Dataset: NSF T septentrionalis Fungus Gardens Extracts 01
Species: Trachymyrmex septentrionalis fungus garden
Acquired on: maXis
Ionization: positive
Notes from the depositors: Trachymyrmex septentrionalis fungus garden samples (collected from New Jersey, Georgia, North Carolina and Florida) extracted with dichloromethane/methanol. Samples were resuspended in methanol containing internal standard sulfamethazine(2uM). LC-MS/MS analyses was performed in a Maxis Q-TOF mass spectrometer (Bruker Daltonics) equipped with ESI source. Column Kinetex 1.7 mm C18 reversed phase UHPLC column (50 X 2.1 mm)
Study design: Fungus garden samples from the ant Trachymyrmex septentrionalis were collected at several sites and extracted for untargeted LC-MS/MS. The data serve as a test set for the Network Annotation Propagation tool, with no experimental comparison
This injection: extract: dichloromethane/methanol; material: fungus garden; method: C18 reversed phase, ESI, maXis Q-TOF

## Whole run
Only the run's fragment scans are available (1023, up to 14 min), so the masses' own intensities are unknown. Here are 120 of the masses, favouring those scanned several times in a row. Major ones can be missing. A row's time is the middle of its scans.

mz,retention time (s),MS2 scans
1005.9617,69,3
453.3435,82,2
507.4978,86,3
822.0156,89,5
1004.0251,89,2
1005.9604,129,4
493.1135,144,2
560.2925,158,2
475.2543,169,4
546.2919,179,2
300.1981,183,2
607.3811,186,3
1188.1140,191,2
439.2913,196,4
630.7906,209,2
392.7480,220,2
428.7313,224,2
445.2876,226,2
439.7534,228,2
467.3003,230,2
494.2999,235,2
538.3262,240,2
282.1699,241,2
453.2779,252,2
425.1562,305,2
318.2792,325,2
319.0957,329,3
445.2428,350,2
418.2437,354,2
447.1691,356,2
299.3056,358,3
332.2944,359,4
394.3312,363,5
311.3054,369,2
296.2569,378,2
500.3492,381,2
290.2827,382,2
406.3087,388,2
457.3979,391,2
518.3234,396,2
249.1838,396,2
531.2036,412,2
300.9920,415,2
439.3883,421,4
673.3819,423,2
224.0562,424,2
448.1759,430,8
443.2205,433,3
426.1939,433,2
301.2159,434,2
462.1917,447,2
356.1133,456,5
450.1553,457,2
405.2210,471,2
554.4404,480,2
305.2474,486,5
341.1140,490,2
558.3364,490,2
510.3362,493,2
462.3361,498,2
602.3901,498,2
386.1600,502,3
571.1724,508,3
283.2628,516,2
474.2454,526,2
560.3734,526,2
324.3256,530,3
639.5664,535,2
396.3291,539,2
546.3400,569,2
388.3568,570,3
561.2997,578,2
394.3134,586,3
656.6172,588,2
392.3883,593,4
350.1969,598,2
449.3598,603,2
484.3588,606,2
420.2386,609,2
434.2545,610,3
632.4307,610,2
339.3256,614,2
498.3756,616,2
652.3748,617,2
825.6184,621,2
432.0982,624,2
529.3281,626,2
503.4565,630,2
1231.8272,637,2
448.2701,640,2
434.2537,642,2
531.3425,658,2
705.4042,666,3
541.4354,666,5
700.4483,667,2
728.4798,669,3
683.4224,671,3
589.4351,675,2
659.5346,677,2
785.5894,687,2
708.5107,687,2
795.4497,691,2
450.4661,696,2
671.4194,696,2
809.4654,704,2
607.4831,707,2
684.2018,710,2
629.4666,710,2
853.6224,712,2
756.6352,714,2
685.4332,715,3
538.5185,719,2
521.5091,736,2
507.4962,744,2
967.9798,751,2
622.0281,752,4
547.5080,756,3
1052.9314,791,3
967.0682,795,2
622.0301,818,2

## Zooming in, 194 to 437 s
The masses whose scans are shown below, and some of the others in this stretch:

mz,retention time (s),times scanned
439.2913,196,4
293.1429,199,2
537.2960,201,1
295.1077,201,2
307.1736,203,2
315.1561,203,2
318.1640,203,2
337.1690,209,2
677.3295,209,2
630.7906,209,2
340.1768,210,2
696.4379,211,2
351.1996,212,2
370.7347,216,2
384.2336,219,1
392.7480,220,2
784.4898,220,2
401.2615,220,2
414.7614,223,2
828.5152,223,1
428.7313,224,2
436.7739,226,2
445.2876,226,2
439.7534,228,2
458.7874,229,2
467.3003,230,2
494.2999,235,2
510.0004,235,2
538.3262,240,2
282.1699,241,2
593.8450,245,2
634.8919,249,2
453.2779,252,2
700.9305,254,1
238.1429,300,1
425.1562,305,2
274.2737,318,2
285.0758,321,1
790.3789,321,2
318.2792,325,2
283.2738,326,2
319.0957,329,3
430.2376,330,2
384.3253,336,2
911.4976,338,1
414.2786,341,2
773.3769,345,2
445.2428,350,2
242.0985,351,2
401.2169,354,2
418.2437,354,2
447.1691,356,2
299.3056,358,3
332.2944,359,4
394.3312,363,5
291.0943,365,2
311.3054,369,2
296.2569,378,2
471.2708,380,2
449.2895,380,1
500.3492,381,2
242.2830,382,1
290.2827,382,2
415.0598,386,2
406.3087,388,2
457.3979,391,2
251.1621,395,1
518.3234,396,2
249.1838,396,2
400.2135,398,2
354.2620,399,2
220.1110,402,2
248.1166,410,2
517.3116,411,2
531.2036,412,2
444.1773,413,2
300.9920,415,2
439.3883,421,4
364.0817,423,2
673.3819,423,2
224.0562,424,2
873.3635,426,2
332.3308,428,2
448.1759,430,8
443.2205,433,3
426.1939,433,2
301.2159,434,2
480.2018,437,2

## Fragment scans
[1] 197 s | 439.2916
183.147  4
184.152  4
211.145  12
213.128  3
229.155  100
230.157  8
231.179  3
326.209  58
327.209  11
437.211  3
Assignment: C22H39N4O5+; most likely C22H38N4O5 as [M+H]+. No structure assigned.
Possible structures for C22H38N4O5 [M+H]+ (probability):
- CC(C)CC(N)C(=O)N1CCCC1C(=O)N1CCCC1C(=O)NC(CC(C)C)C(=O)O (0.06)
- CCC(C)C(N)C(=O)N1CCCC1C(=O)N1CCCC1C(=O)NC(CC(C)C)C(=O)O (in silico) (0.05)
- CCC(C)C(N)C(=O)N1CCCC1C(=O)N1CCCC1C(=O)NC(C(=O)O)C(C)CC (in silico) (0.04)
- not listed (0.85)
Assigned peaks:
- 229.155 = C11H21N2O3+

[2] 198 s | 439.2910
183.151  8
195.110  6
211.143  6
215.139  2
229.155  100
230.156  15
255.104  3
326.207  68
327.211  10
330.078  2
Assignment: C22H39N4O5+; most likely C22H38N4O5 as [M+H]+. No structure assigned. Class: Polypeptides.
Possible structures for C22H38N4O5 [M+H]+ (probability):
- CC(C)CC(N)C(=O)N1CCCC1C(=O)N1CCCC1C(=O)NC(CC(C)C)C(=O)O (0.06)
- CCC(C)C(N)C(=O)N1CCCC1C(=O)N1CCCC1C(=O)NC(CC(C)C)C(=O)O (in silico) (0.05)
- CCC(C)C(N)C(=O)N1CCCC1C(=O)N1CCCC1C(=O)NC(C(=O)O)C(C)CC (in silico) (0.04)
- not listed (0.85)
Assigned peaks:
- 326.207 = C16H28N3O4+
- 229.155 = C11H21N2O3+
- 211.143 = C11H19N2O2+

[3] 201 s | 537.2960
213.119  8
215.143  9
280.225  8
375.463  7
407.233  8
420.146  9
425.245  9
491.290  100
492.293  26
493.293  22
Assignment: Ion formula probably C31H41N2O6+.
Assigned peaks:
- 491.290 = C30H39N2O4+ (loss of CH2O2)
- 425.245 = C25H33N2O4+
- 407.233 = C25H31N2O3+
- 215.143 = C15H19O+

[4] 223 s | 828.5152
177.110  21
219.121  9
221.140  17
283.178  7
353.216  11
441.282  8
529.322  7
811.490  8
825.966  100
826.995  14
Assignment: Ion formula probably C36H78NO19+. A better scan would help confirm this. Some main peaks are unassigned, so the spectrum may be mixed.

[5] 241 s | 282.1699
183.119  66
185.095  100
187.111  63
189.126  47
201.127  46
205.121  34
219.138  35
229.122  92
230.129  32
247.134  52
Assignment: The ion is C15H24NO4+.

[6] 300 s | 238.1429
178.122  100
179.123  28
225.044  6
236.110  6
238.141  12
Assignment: Ion formula probably C13H20NO3+.
Assigned peaks:
- 178.122 = C11H16NO+ (loss of C2H4O2)

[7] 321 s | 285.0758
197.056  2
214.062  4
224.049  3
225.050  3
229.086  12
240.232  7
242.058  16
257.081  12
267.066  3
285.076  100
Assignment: The ion is C16H13O5+.
Assigned peaks:
- 285.076 = C16H13O5+ (precursor)
- 267.066 = C16H11O4+ (loss of H2O)
- 257.081 = C15H13O4+ (loss of CO)
- 242.058 = C14H10O4+•
- 229.086 = C14H13O3+ (loss of C2O2)
- 214.062 = C13H10O3+•

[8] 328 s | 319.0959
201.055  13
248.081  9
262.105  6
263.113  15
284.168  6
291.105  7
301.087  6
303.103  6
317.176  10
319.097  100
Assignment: Ion formula probably C20H15O4+.

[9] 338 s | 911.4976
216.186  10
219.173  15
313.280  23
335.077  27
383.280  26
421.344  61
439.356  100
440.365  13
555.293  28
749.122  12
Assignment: The ion is C47H75O17+.
Assigned peaks:
- 555.293 = C32H43O8+
- 440.365 = C30H48O2+•
- 439.356 = C30H47O2+
- 383.280 = C22H39O5+
- 335.077 = C16H15O8+
- 219.173 = C15H23O+

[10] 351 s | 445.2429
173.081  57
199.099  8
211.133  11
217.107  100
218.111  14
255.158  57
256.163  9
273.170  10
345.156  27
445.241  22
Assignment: The ion is C22H37O9+. This ion alone may not settle the call.
Assigned peaks:
- 445.241 = C22H37O9+ (precursor)
- 273.170 = C14H25O5+
- 255.158 = C14H23O4+
- 217.107 = C10H17O5+
- 211.133 = C12H19O3+
- 173.081 = C8H13O4+

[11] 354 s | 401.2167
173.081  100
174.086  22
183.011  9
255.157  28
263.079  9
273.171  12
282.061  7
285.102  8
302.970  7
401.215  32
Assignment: The ion is C20H33O8+. This ion alone may not settle the call.
Assigned peaks:
- 401.215 = C20H33O8+ (precursor)
- 173.081 = C8H13O4+

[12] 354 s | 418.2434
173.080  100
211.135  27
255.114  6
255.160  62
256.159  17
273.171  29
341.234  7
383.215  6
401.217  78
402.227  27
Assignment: The ion is C20H36NO8+.
Assigned peaks:
- 401.217 = C20H33O8+ (loss of NH3)
- 273.171 = C17H23NO2+•
- 255.160 = C14H23O4+
- 211.135 = C15H17N+•
- 173.080 = C8H13O4+

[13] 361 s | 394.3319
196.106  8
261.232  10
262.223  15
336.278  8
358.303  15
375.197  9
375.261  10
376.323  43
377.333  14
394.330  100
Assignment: Ion formula probably C24H44NO3+.

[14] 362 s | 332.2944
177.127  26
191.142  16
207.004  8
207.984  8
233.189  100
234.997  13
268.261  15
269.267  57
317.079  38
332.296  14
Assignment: Ion formula probably C22H38NO+. A better scan would help confirm this.

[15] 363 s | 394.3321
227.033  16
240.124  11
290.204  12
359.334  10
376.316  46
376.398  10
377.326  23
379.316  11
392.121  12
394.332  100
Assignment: Ion formula probably C24H44NO3+.

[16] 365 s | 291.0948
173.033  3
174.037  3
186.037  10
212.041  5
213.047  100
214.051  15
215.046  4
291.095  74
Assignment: C18H15N2S+; most likely C18H14N2S as [M+H]+. No structure assigned. Class: Indoles and derivatives.
Possible structures for C18H14N2S [M+H]+ (probability):
- 2-benzyl-4-(1H-indol-3-yl)-1,3-thiazole, c1ccc(Cc2nc(-c3c[nH]c4ccccc34)cs2)cc1 (0.44)
- not listed (0.56)
Assigned peaks:
- 291.095 = C18H15N2S+ (precursor)
- 213.047 = C12H9N2S+ (loss of C6H6)
- 186.037 = C11H8NS+

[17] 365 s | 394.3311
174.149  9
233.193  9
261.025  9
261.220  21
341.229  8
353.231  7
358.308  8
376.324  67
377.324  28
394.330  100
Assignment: The ion is C24H44NO3+.

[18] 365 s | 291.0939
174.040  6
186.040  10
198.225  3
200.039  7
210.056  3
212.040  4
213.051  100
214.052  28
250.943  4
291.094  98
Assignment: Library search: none. Candidate ion formulas, none certain: C10H19N4O2S2+ 0.39; C9H15N4O7+ 0.25.

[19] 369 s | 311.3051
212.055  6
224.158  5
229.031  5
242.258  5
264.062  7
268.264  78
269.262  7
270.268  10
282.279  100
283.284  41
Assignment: The ion is C19H39N2O+. This ion alone may not settle the call.
Assigned peaks:
- 282.279 = C18H36NO+ (loss of CH3N)
- 268.264 = C17H34NO+ (loss of C2H5N)

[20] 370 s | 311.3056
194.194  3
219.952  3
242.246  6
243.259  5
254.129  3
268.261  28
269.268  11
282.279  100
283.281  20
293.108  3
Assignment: C19H39N2O+; most likely C19H38N2O as [M+H]+. No structure assigned. A better scan would help confirm this.
Assigned peaks:
- 282.279 = C18H36NO+ (loss of CH3N)

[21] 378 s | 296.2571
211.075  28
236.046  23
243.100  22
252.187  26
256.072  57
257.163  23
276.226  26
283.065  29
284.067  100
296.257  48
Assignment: Ion formula probably C18H34NO2+. A better scan would help confirm this. Some main peaks are unassigned, so the spectrum may be mixed.

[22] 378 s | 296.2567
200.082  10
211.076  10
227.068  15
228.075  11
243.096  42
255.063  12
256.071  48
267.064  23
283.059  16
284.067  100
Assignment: Ion formula probably C18H34NO2+. A better scan would help confirm this. Some main peaks are unassigned, so the spectrum may be mixed.

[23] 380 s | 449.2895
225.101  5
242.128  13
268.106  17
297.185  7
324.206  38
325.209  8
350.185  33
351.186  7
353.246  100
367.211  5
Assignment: Tentatively O=C(Nc1ccc(Cc2ccc(NC(=O)NC3CCCCC3)cc2)cc1)NC1CCCCC1 (C27H36N4O2, [M+H]+).
Possible structures for C27H36N4O2 [M+H]+ (probability):
- O=C(Nc1ccc(Cc2ccc(NC(=O)NC3CCCCC3)cc2)cc1)NC1CCCCC1 (0.56)
- not listed (0.44)
Assigned peaks:
- 367.211 = C21H27N4O2+ (loss of C6H10)
- 353.246 = C24H33O2+ (loss of C3H4N4)
- 350.185 = C21H24N3O2+ (loss of C6H13N)
- 324.206 = C20H26N3O+
- 297.185 = C20H25O2+
- 242.128 = C14H16N3O+
- 225.101 = C14H13N2O+

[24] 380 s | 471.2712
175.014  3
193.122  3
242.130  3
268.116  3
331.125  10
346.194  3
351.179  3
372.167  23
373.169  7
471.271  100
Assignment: Comes out with scan 23, and together they fit one molecule, C27H36N4O2, as [M+H]+ there and [M+Na]+ here. From this scan alone: Ion formula probably C26H40NaO6+. A better scan would help confirm this.

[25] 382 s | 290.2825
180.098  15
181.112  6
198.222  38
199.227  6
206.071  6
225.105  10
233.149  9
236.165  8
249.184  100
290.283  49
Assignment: Ion formula probably C20H36N+. Some main peaks are unassigned, so the spectrum may be mixed.

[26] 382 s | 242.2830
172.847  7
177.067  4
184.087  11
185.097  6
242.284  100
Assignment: Ion formula probably C16H36N+. A better scan would help confirm this.

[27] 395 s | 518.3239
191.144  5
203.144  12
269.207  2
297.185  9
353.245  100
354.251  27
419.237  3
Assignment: Ion formula probably C24H50NNaO7P+. A better scan would help confirm this.
Assigned peaks:
- 203.144 = C14H19O+

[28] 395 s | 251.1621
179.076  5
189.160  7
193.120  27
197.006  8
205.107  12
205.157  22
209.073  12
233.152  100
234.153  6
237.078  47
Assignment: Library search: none. No confident formula. Neutral losses: H2O to 233.152, CH2O2 to 205.157.

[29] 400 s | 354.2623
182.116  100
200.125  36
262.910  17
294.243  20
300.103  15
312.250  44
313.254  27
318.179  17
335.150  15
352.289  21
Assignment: The ion is C20H36NO4+. A better scan would help confirm this. Some main peaks are unassigned, so the spectrum may be mixed.

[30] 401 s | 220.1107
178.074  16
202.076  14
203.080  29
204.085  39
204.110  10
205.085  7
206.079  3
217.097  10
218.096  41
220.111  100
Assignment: The ion is C16H14N+. A better scan would help confirm this.

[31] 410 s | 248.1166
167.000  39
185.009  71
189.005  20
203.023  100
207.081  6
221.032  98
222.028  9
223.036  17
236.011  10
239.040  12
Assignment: Ion formula probably C10H19ClN3O2+. A better scan would help confirm this. Some main peaks are unassigned, so the spectrum may be mixed.

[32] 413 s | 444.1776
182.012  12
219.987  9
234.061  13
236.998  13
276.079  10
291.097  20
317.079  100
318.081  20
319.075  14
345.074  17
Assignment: Ion formula probably C23H30N3O2S2+.
Assigned peaks:
- 317.079 = C16H17N2OS2+
- 276.079 = C13H14N3O2S+
- 234.061 = C9H16NO2S2+

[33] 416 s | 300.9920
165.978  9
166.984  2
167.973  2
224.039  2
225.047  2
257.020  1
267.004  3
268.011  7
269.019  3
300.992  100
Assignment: C14H9N2S3+; most likely C14H8N2S3 as [M+H]+. No structure assigned.
Possible structures for C14H8N2S3 [M+H]+ (probability):
- 1-isothiocyanato-4-(4-isothiocyanatophenyl)sulfanylbenzene, S=C=Nc1ccc(Sc2ccc(N=C=S)cc2)cc1 (0.04)
- 2-(1,3-benzothiazol-2-ylsulfanyl)-1,3-benzothiazole, c1ccc2sc(Sc3nc4ccccc4s3)nc2c1 (0.03)
- 1-isothiocyanato-2-(2-isothiocyanatophenyl)sulfanylbenzene, S=C=Nc1ccccc1Sc1ccccc1N=C=S (0.03)
- 3-(1,3-benzothiazol-2-yl)-1,3-benzothiazole-2-thione, S=c1sc2ccccc2n1-c1nc2ccccc2s1 (0.03)
- 2-(4-isothiocyanatophenyl)sulfanyl-1,3-benzothiazole, S=C=Nc1ccc(Sc2nc3ccccc3s2)cc1 (0.03)
- not listed (0.84)
Assigned peaks:
- 300.992 = C14H9N2S3+ (precursor)
- 269.019 = C14H9N2S2+ (loss of S)
- 268.011 = C14H8N2S2+•
- 257.020 = C13H9N2S2+ (loss of CS)
- 225.047 = C13H9N2S+ (loss of CS2)
- 224.039 = C13H8N2S+•
- 165.978 = C7H4NS2+

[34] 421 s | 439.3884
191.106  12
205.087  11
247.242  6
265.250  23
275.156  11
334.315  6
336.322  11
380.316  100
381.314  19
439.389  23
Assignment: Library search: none. Candidate ion formulas, none certain: C26H51N2O3+ 0.26. Neutral losses: C3H9N to 380.316.

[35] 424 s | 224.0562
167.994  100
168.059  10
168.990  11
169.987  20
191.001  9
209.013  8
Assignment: C11H14NS2+; most likely C11H13NS2 as [M+H]+. No structure assigned. A better scan would help confirm this.
Possible structures for C11H13NS2 [M+H]+ (probability):
- 2-tert-butylsulfanyl-1,3-benzothiazole, CC(C)(C)Sc1nc2ccccc2s1 (0.17)
- Butylcaptax, CCCCSc1nc2ccccc2s1 (0.05)
- 2-butan-2-ylsulfanyl-1,3-benzothiazole, CCC(C)Sc1nc2ccccc2s1 (0.03)
- not listed (0.75)
Assigned peaks:
- 167.994 = C7H6NS2+ (loss of C4H8)

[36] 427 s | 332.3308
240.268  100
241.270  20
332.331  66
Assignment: Tentatively Benzyl-dimethyl-tetradecylammonium, CCCCCCCCCCCCCC[N+](C)(C)Cc1ccccc1 or a related isomer (C23H42N, [M]+).
Assigned peaks:
- 332.331 = C23H42N+ (precursor)
- 240.268 = C16H34N+ (loss of C7H8)

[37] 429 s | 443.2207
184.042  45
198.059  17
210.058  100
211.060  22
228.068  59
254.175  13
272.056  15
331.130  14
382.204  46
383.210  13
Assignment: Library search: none. Candidate ion formulas, none certain: C21H35N2O6S+ 0.11.

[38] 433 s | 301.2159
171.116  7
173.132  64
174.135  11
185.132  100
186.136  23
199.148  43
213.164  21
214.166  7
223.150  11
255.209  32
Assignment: C20H29O2+; most likely C20H28O2 as [M+H]+. No structure assigned.
Possible structures for C20H28O2 [M+H]+ (probability):
- dehydroabietic acid, CC(C)c1ccc2c(c1)CCC1C(C)(C(=O)O)CCCC21C (0.12)
- CC(C)c1ccc2c(c1)CC(O)C1C(C)(C=O)CCCC21C (0.04)
- CC(C)c1ccc2c(c1)CCC1C2(C)CCC(O)C1(C)C=O (0.04)
- not listed (0.80)
Assigned peaks:
- 213.164 = C16H21+ (loss of C4H8O2)
- 199.148 = C15H19+
- 185.132 = C14H17+
- 173.132 = C13H17+
- 171.116 = C13H15+

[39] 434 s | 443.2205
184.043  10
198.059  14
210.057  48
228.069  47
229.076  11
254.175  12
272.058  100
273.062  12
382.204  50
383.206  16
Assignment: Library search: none. Candidate ion formulas, none certain: C21H35N2O6S+ 0.18.

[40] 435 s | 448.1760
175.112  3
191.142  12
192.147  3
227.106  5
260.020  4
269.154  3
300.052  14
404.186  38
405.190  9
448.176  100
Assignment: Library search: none. Candidate ion formulas, none certain: C24H28ClN3NaO2+ 0.12. Neutral losses: CO2 to 404.186.

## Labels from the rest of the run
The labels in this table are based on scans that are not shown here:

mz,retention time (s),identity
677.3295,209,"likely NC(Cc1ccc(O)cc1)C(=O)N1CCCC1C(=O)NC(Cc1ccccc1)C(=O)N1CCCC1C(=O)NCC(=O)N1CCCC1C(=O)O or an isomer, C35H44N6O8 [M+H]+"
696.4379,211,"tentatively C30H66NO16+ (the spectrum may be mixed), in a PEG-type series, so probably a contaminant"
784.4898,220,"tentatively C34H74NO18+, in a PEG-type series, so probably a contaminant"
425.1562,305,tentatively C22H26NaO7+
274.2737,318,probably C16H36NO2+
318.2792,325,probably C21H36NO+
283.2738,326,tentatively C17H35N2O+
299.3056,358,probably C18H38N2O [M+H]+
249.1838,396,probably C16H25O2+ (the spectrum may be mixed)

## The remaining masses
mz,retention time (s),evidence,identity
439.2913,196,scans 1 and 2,probably C22H38N4O5 [M+H]+
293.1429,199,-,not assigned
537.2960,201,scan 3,tentatively C31H41N2O6+
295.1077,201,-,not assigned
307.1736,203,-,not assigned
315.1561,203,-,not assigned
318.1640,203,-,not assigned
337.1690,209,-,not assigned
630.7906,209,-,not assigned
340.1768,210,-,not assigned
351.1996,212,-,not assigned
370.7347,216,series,"likely a PEG-type polymer or detergent, one of a series with steps of C2H4O"
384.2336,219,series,"likely a PEG-type polymer or detergent, one of a series with steps of C2H4O"
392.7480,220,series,"likely a PEG-type polymer or detergent, one of a series with steps of C2H4O"
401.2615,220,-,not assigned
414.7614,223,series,"likely a PEG-type polymer or detergent, one of a series with steps of C2H4O"
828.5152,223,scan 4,"tentatively C36H78NO19+ (the spectrum may be mixed), in a PEG-type series, so probably a contaminant"
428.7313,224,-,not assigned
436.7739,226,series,"likely a PEG-type polymer or detergent, one of a series with steps of C2H4O"
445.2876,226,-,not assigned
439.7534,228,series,"likely a PEG-type polymer or detergent, one of a series with steps of C2H4O"
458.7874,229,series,"likely a PEG-type polymer or detergent, one of a series with steps of C2H4O"
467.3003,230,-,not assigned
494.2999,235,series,"likely a PEG-type polymer or detergent, one of a series with steps of C2H4O"
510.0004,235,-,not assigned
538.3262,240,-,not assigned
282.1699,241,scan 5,probably C15H24NO4+
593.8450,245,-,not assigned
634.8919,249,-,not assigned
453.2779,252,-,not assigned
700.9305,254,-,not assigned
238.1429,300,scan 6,tentatively C13H20NO3+
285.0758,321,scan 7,C16H13O5+
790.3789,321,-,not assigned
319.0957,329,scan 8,tentatively C20H15O4+
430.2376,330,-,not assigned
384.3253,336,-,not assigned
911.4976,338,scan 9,C47H75O17+
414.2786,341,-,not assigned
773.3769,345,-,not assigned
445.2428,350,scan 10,probably C22H37O9+
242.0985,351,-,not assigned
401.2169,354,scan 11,probably C20H33O8+
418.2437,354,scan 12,C20H36NO8+
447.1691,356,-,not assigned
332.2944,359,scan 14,tentatively C22H38NO+
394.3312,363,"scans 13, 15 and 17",tentatively C24H44NO3+
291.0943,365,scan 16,probably C18H14N2S [M+H]+
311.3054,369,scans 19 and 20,probably C19H38N2O [M+H]+
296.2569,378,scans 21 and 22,tentatively C18H34NO2+ (the spectrum may be mixed)
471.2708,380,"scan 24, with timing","tentatively C26H40NaO6+, though it may just be [M+Na]+ of the molecule that gives 449.2895 (C27H36N4O2), usually a lab contaminant"
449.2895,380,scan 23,"tentatively O=C(Nc1ccc(Cc2ccc(NC(=O)NC3CCCCC3)cc2)cc1)NC1CCCCC1, C27H36N4O2 [M+H]+, usually a lab contaminant"
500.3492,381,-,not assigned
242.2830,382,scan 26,tentatively C16H36N+
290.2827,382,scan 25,tentatively C20H36N+ (the spectrum may be mixed)
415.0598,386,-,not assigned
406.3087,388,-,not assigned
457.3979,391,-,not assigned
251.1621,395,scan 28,not assigned
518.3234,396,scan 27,tentatively C24H50NNaO7P+
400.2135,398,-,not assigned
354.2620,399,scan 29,probably C20H36NO4+ (the spectrum may be mixed)
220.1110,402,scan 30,probably C16H14N+
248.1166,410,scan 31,tentatively C10H19ClN3O2+ (the spectrum may be mixed)
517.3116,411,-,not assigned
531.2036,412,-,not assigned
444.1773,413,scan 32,tentatively C23H30N3O2S2+
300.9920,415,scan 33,probably C14H8N2S3 [M+H]+
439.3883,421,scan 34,not assigned
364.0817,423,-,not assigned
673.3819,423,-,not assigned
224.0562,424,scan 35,probably C11H13NS2 [M+H]+
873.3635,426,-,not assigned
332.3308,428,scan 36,"tentatively Benzyl-dimethyl-tetradecylammonium or an isomer, C23H42N [M]+, usually a lab contaminant"
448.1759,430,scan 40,not assigned
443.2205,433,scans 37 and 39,not assigned
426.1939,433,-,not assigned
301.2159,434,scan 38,probably C20H28O2 [M+H]+
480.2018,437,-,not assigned